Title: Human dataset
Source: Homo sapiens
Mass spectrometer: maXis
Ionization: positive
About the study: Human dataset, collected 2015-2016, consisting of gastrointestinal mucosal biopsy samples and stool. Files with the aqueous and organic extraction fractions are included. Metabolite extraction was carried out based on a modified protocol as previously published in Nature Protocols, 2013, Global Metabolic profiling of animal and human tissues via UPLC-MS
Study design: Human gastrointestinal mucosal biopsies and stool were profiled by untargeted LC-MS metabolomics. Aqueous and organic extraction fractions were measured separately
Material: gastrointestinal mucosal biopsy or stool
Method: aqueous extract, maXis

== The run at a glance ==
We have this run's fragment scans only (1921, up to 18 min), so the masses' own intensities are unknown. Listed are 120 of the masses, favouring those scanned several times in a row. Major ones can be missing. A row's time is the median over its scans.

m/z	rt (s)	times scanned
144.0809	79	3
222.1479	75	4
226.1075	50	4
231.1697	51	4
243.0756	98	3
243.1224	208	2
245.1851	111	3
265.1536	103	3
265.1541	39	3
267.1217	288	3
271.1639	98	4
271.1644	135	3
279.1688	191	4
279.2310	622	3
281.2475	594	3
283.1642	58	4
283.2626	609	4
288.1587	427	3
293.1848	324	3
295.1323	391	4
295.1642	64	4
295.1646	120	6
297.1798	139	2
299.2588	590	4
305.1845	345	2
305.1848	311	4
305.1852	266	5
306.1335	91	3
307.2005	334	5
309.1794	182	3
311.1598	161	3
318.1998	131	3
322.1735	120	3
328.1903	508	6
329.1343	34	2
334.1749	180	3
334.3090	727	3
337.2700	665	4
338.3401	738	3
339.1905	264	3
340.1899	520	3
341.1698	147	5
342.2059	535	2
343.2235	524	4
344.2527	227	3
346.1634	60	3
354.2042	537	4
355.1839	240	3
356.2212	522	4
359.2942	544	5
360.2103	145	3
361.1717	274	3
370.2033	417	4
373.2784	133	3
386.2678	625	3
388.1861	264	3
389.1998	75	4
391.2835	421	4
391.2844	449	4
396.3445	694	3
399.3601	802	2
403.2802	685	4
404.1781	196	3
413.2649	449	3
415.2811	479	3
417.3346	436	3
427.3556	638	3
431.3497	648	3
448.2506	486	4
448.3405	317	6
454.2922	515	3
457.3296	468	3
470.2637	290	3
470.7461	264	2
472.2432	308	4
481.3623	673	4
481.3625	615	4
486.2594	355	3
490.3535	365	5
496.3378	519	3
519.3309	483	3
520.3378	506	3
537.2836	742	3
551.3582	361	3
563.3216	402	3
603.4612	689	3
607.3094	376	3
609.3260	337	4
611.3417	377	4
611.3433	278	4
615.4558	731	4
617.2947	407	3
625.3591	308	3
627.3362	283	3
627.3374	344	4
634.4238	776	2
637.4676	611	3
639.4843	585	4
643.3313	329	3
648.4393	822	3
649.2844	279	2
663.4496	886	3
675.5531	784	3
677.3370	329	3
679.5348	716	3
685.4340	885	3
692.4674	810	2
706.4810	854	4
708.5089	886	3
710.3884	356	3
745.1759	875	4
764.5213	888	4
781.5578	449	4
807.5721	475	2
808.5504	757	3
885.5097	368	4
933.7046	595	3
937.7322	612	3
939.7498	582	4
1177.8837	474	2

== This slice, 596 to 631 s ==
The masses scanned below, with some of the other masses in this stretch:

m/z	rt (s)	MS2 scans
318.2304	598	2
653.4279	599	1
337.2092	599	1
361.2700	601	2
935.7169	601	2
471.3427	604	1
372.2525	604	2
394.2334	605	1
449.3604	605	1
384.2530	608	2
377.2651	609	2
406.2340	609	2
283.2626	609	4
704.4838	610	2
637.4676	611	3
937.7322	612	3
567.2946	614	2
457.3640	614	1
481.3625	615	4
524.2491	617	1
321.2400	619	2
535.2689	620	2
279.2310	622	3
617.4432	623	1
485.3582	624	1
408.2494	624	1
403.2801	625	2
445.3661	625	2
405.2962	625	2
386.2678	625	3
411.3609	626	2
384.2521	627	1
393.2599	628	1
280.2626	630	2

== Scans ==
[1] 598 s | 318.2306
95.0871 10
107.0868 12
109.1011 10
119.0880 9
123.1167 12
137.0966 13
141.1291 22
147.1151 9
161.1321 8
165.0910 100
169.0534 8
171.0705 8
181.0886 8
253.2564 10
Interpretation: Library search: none. No formula scored well. Fragments with one fitting formula: 123.1167 C9H15+, 109.1011 C8H13+.

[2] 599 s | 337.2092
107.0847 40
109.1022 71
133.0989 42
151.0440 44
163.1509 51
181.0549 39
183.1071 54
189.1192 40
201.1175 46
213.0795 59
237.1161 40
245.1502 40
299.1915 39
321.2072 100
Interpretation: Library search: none. No formula scored well. Fragments with one fitting formula: 107.0847 C8H11+.

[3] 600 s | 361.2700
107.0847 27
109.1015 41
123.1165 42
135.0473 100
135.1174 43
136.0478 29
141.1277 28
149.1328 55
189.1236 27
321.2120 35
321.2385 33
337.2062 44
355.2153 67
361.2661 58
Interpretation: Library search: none. No formula scored well. Fragments with one fitting formula: 149.1328 C11H17+, 141.1277 C9H17O+, 135.1174 C10H15+, 123.1165 C9H15+, 109.1015 C8H13+, 107.0847 C8H11+.

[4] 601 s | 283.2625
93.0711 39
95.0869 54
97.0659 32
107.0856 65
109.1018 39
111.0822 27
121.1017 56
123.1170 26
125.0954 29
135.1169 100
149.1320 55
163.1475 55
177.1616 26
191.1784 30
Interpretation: Ion C18H35O2+, likely [M+H]+ of C18H34O2; structure open.
Annotated peaks:
  107.0856 C8H11+
  109.1018 C8H13+
  121.1017 C9H13+
  123.1170 C9H15+
  125.0954 C8H13O+
  135.1169 C10H15+
  149.1320 C11H17+

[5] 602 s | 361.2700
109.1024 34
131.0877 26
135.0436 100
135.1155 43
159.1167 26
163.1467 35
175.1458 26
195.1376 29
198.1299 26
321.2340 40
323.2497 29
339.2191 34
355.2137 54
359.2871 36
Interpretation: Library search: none. No formula scored well. Fragments with one fitting formula: 159.1167 C12H15+.

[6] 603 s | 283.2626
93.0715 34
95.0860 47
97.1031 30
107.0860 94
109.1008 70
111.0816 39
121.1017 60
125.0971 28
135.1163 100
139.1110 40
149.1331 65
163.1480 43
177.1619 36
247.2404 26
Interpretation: Ion C18H35O2+, likely [M+H]+ of C18H34O2; structure open.
Annotated peaks:
  95.0860 C7H11+
  107.0860 C8H11+
  109.1008 C8H13+
  121.1017 C9H13+
  135.1163 C10H15+
  139.1110 C9H15O+
  149.1331 C11H17+
  247.2404 C18H31+ (loss of 2 H2O)

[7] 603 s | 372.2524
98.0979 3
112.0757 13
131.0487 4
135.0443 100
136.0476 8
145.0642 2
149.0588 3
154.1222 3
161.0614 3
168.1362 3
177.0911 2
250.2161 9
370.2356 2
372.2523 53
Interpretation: Ion C23H34NO3+, likely [M+H]+ of C23H33NO3; structure open.
Chance of each structure for C23H33NO3 [M+H]+:
  11-(1,3-benzodioxol-5-yl)-1-piperidin-1-ylundec-10-en-1-one, O=C(CCCCCCCCC=Cc1ccc2c(c1)OCO2)N1CCCCC1 (in silico) 22%
  none of these 78%
Annotated peaks:
  112.0757 C6H10NO+
  131.0487 C9H7O+
  135.0443 C8H7O2+
  250.2161 C16H28NO+
  372.2523 precursor

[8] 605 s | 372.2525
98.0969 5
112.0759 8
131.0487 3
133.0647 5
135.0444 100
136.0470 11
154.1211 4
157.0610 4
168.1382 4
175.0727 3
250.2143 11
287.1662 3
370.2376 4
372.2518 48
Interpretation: Ion formula C23H34NO3+; adduct and structure open. Class: Benzodioxoles.
Annotated peaks:
  98.0969 C6H12N+
  112.0759 C6H10NO+
  133.0647 C9H9O+
  135.0444 C8H7O2+
  168.1382 C10H18NO+
  372.2518 precursor

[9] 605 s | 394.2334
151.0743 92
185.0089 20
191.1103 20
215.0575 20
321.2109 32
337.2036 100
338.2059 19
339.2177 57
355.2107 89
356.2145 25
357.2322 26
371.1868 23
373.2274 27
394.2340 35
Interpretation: Appears at about the same time as scan 7, and the two masses fit one molecule, C23H33NO3, as [M+H]+ there and [M+Na]+ here. So this ion is probably C23H33NNaO3+.

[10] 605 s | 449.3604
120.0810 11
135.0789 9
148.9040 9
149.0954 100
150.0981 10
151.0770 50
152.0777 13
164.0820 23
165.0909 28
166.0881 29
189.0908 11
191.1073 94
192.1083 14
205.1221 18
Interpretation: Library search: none. No formula scored well. Fragments with one fitting formula: 120.0810 C8H10N+.

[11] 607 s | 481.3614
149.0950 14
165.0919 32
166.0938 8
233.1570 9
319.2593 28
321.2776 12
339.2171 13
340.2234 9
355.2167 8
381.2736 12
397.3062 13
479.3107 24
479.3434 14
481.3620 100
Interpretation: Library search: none. No formula scored well. Fragments with one fitting formula: 165.0919 C10H13O2+.

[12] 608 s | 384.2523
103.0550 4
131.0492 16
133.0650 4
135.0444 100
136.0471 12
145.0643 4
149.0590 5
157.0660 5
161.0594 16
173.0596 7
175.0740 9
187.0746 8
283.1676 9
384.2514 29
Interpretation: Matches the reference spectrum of guineensine. Formula C24H33NO3, ion [M+H]+, structure C(NC(=O)C=CC=CCCCCCCC=Cc1ccc2c(c1)OCO2)C(C)C. Branching and double-bond position are not determined by this spectrum.
Annotated peaks:
  103.0550 C8H7+
  131.0492 C9H7O+
  133.0650 C9H9O+
  135.0444 C8H7O2+
  145.0643 C10H9O+
  149.0590 C9H9O2+
  161.0594 C10H9O2+
  173.0596 C11H9O2+
  187.0746 C12H11O2+
  283.1676 C19H23O2+
  384.2514 precursor

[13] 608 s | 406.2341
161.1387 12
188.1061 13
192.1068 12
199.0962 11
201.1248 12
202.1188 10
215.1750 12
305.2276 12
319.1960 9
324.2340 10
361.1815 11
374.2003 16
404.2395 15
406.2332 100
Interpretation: Appears at about the same time as scan 12, and together they fit one molecule, C24H33NO3, as [M+H]+ there and [M+Na]+ here. So this ion is probably C24H33NNaO3+.

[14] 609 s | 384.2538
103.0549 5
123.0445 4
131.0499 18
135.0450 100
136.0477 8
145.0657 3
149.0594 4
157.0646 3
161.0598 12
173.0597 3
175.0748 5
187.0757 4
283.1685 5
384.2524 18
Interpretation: [M+H]+, C24H33NO3, CC(C)CNC(=O)C=CC=CCCCCCCC=Cc1ccc2c(c1)OCO2, guineensine [level 2] Chain isomers are possible.
Annotated peaks:
  103.0549 C8H7+
  123.0445 C7H7O2+
  131.0499 C9H7O+
  135.0450 C8H7O2+
  145.0657 C10H9O+
  149.0594 C9H9O2+
  157.0646 C11H9O+
  161.0598 C10H9O2+
  173.0597 C11H9O2+
  175.0748 C11H11O2+
  187.0757 C12H11O2+
  283.1685 C19H23O2+
  384.2524 precursor

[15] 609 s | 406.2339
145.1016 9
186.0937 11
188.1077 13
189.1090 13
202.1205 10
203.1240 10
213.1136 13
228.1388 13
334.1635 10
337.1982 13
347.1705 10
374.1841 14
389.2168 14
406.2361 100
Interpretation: Elutes with scan 12, and the two masses fit one molecule, C24H33NO3, as [M+H]+ there and [M+Na]+ here. So this ion is probably C24H33NNaO3+.

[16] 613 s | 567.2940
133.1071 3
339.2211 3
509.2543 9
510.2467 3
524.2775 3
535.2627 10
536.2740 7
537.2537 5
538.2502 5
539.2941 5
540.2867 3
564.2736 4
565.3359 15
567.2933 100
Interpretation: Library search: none. No formula scored well. Losses from the precursor: HCN to 540.2867.

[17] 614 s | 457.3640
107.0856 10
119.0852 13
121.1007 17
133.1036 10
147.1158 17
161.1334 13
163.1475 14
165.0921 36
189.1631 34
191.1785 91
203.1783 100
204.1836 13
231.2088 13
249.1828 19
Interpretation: Tentatively Oleanolic acid, CC1(C)CCC2(C(=O)O)CCC3(C)C(=CCC4C5(C)CCC(O)C(C)(C)C5CCC43C)C2C1 or a related isomer (C30H48O3, [M+H]+).
Chance of each structure for C30H48O3 [M+H]+:
  Oleanolic acid, CC1(C)CCC2(C(=O)O)CCC3(C)C(=CCC4C5(C)CCC(O)C(C)(C)C5CCC43C)C2C1 21%
  Ursolic acid, CC1CCC2(C(=O)O)CCC3(C)C(=CCC4C5(C)CCC(O)C(C)(C)C5CCC43C)C2C1C 12%
  Katonic acid, CC1(C(=O)O)CCC2(C)CCC3(C)C(=CCC4C5(C)CCC(O)C(C)(C)C5CCC43C)C2C1 7%
  Ursolic acid (Malol), CC1CC(C(=O)O)C2CCC3(C)C(=CCC4C5(C)CCC(O)C(C)(C)C5CCC43C)C2C1C 5%
  Oleanolic Acid (Caryophyllin), CC1(C)CC(C(=O)O)C2CCC3(C)C(=CCC4C5(C)CCC(O)C(C)(C)C5CCC43C)C2C1 5%
  none of these 50%
Annotated peaks:
  107.0856 C8H11+
  119.0852 C9H11+
  121.1007 C9H13+
  161.1334 C12H17+
  163.1475 C12H19+
  189.1631 C14H21+
  191.1785 C14H23+
  203.1783 C15H23+

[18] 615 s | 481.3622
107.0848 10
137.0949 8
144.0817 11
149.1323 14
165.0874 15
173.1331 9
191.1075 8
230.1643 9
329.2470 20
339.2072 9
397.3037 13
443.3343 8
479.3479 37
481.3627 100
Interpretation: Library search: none. No formula scored well. Fragments with one fitting formula: 173.1331 C13H17+, 149.1323 C11H17+, 107.0848 C8H11+.

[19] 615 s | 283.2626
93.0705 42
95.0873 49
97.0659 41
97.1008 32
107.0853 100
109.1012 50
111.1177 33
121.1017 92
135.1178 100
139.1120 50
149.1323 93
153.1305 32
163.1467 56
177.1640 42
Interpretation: Ion formula C18H35O2+; adduct and structure open. This scan alone may not settle the call.

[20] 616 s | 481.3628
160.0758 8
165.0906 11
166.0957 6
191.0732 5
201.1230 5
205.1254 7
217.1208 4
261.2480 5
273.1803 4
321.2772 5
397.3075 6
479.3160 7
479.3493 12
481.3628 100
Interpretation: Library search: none. Candidate ion formulas, none certain: C27H49N2O5+ 0.22.

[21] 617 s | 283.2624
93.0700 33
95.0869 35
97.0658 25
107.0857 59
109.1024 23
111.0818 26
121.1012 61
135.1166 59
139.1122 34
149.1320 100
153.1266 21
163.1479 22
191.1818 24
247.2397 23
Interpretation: Ion C18H35O2+, likely [M+H]+ of C18H34O2; structure open. This scan alone may not settle the call.
Annotated peaks:
  93.0700 C7H9+
  107.0857 C8H11+
  121.1012 C9H13+
  135.1166 C10H15+
  139.1122 C9H15O+
  149.1320 C11H17+
  153.1266 C10H17O+

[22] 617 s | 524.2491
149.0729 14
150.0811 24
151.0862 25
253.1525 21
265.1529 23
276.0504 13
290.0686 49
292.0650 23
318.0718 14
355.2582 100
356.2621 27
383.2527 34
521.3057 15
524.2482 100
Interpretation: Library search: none. No formula scored well.

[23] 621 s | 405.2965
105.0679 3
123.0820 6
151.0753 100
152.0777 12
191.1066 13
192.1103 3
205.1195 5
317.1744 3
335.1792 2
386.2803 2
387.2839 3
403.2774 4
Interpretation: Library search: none. Candidate ion formulas, none certain: C25H41O4+ 0.48; C20H41N2O6+ 0.11.

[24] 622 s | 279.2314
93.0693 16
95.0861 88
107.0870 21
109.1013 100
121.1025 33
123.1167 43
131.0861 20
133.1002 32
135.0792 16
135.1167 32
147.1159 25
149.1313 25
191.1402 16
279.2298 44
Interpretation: A weak lead: FA 18:3, C18H30O2, [M+H]+.
Annotated peaks:
  93.0693 C7H9+
  95.0861 C7H11+
  109.1013 C8H13+
  123.1167 C9H15+
  131.0861 C10H11+
  133.1002 C10H13+
  135.1167 C10H15+
  147.1159 C11H15+
  279.2298 precursor

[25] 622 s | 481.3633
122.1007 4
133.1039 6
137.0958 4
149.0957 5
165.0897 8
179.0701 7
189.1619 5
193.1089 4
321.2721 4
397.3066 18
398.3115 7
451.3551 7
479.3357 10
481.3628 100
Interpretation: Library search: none. No formula scored well. Losses from the precursor: CH2O to 451.3551.

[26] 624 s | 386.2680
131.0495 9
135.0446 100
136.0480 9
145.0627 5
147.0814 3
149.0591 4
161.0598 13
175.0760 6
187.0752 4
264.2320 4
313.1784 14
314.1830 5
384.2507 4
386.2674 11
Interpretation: Ion formula C24H36NO3+; adduct and structure open.
Annotated peaks:
  131.0495 C9H7O+
  135.0446 C8H7O2+
  161.0598 C10H9O2+
  175.0760 C11H11O2+
  313.1784 C20H25O3+ (loss of C4H11N)
  386.2674 precursor

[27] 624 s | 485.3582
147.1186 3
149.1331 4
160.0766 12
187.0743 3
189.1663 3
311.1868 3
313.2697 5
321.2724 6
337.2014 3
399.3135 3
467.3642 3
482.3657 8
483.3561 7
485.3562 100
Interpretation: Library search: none. No formula scored well. Fragments with one fitting formula: 149.1331 C11H17+.

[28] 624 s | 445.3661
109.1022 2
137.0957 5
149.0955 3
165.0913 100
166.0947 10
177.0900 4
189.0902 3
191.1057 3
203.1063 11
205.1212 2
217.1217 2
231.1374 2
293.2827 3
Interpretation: Ion formula C29H49O3+; adduct and structure open.
Annotated peaks:
  137.0957 C9H13O+
  165.0913 C10H13O2+
  203.1063 C13H15O2+

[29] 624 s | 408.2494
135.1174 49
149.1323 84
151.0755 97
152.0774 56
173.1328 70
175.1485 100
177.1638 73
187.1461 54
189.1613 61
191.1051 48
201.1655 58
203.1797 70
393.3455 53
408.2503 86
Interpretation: Ion C24H35NNaO3+, likely [M+Na]+ of C24H35NO3; structure open. Another ion of the same compound would help confirm this.
Annotated peaks:
  135.1174 C10H15+
  149.1323 C11H17+
  151.0755 C9H11O2+
  173.1328 C13H17+
  175.1485 C13H19+
  177.1638 C13H21+
  191.1051 C10H16NaO2+
  203.1797 C15H23+
  408.2503 precursor

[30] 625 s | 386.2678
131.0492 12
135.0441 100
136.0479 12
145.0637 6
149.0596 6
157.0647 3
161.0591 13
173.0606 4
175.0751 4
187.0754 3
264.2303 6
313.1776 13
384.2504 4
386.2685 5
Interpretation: Appears at about the same time as scan 29, and together they fit one molecule, C24H35NO3, as [M+Na]+ there and [M+H]+ here. So this ion is probably C24H36NO3+.
Annotated peaks:
  131.0492 C9H7O+
  135.0441 C8H7O2+
  149.0596 C9H9O2+
  161.0591 C10H9O2+
  173.0606 C11H9O2+
  386.2685 precursor

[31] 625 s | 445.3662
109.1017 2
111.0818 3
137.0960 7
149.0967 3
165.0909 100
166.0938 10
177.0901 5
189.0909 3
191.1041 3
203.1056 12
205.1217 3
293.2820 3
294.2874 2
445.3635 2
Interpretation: Ion formula C29H49O3+; adduct and structure open. Class: Prenol lipids.
Annotated peaks:
  137.0960 C9H13O+
  165.0909 C10H13O2+
  177.0901 C11H13O2+
  203.1056 C13H15O2+
  445.3635 precursor

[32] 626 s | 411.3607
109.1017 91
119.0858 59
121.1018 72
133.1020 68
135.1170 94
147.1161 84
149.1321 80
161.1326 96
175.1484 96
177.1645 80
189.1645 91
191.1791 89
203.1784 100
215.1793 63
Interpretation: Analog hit: Soyaspongenol C | CC1(C)C=CC2(C)CCC3(C)C(=CCC4C5(C)CCC(O)C(C)(CO)C5CCC43C)C2C1 | [M+H]+ | delta -30.0106 | -CH2O. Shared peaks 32, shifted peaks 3. Ion C29H47O+, neutral C29H46O. Treat the relationship as a lead only.
Annotated peaks:
  109.1017 C8H13+
  119.0858 C9H11+
  121.1018 C9H13+
  133.1020 C10H13+
  135.1170 C10H15+
  147.1161 C11H15+
  149.1321 C11H17+
  161.1326 C12H17+
  175.1484 C13H19+
  177.1645 C13H21+
  189.1645 C14H21+
  191.1791 C14H23+
  203.1784 C15H23+
  215.1793 C16H23+

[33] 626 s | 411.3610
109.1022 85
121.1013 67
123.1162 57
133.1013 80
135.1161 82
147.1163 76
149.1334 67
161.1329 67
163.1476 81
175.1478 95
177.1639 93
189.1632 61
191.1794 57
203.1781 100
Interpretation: Ion formula C29H47O+; adduct and structure open. Class: Prenol lipids.
Annotated peaks:
  121.1013 C9H13+
  123.1162 C9H15+
  133.1013 C10H13+
  135.1161 C10H15+
  147.1163 C11H15+
  149.1334 C11H17+
  161.1329 C12H17+
  163.1476 C12H19+
  175.1478 C13H19+
  177.1639 C13H21+
  189.1632 C14H21+
  191.1794 C14H23+
  203.1781 C15H23+

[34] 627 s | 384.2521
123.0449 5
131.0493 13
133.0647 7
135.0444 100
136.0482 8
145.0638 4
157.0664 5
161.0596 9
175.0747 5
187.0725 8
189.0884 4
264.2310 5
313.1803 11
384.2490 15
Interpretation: Tentative: guineensine (C24H33NO3, [M+H]+), CC(C)CNC(=O)C=CC=CCCCCCCC=Cc1ccc2c(c1)OCO2, or a close isomer. Chain isomers are possible.
Annotated peaks:
  123.0449 C7H7O2+
  131.0493 C9H7O+
  133.0647 C9H9O+
  135.0444 C8H7O2+
  145.0638 C10H9O+
  161.0596 C10H9O2+
  175.0747 C11H11O2+
  384.2490 precursor

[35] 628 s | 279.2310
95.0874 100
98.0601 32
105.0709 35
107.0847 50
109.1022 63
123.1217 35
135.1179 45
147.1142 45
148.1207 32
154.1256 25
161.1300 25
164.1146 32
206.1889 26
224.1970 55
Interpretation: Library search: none. No formula scored well. Fragments with one fitting formula: 107.0847 C8H11+.

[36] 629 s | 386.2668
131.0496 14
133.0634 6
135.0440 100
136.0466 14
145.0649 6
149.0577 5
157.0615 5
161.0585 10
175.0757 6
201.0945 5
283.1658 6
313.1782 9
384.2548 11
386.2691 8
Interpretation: Comes out with scan 29, and the two masses fit one molecule, C24H35NO3, as [M+Na]+ there and [M+H]+ here. The ion is then C24H36NO3+.
Annotated peaks:
  131.0496 C9H7O+
  135.0440 C8H7O2+
  145.0649 C10H9O+
  175.0757 C11H11O2+
  313.1782 C20H25O3+ (loss of C4H11N)
  386.2691 precursor

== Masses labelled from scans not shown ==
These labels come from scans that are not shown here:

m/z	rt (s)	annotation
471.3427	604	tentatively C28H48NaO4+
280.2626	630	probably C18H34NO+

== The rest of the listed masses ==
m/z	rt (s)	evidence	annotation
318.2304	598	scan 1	no label
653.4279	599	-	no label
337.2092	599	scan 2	no label
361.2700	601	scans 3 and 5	no label
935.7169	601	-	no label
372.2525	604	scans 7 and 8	probably C23H33NO3 [M+H]+
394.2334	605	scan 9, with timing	probably [M+Na]+ of the molecule that gives 372.2525 (C23H33NO3)
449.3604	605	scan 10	no label
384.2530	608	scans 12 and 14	putatively guineensine or an isomer, C24H33NO3 [M+H]+
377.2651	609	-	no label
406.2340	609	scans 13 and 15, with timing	probably [M+Na]+ of the molecule that gives 384.2530 (putatively guineensine or an isomer)
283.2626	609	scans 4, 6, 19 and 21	probably C18H34O2 [M+H]+
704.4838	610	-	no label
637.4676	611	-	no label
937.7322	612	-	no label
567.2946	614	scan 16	no label
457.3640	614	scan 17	tentatively Oleanolic acid or an isomer, C30H48O3 [M+H]+
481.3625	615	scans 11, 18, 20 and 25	no label
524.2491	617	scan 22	no label
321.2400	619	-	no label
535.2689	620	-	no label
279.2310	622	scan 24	tentatively FA 18:3, C18H30O2 [M+H]+
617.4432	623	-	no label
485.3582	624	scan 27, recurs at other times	no label (perhaps background, or a peak's tail)
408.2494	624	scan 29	probably C24H35NO3 [M+Na]+
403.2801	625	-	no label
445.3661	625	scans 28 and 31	C29H49O3+
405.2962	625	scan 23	no label
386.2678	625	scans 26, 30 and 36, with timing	probably [M+H]+ of the molecule that gives 408.2494 (C24H35NO3)
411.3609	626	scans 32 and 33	probably C29H46O [M+H]+
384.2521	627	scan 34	tentatively guineensine or an isomer, C24H33NO3 [M+H]+
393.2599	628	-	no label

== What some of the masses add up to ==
- At 604 s, 2 masses probably come from one molecule, C23H33NO3: 372.2525 [M+H]+ and 394.2334 [M+Na]+.
- At 608 s, 2 masses probably come from one molecule, putatively guineensine or an isomer (C24H33NO3): 384.2530 [M+H]+ and 406.2340 [M+Na]+.
- At 624 s, 2 masses probably come from one molecule, C24H35NO3: 408.2494 [M+Na]+ and 386.2678 [M+H]+.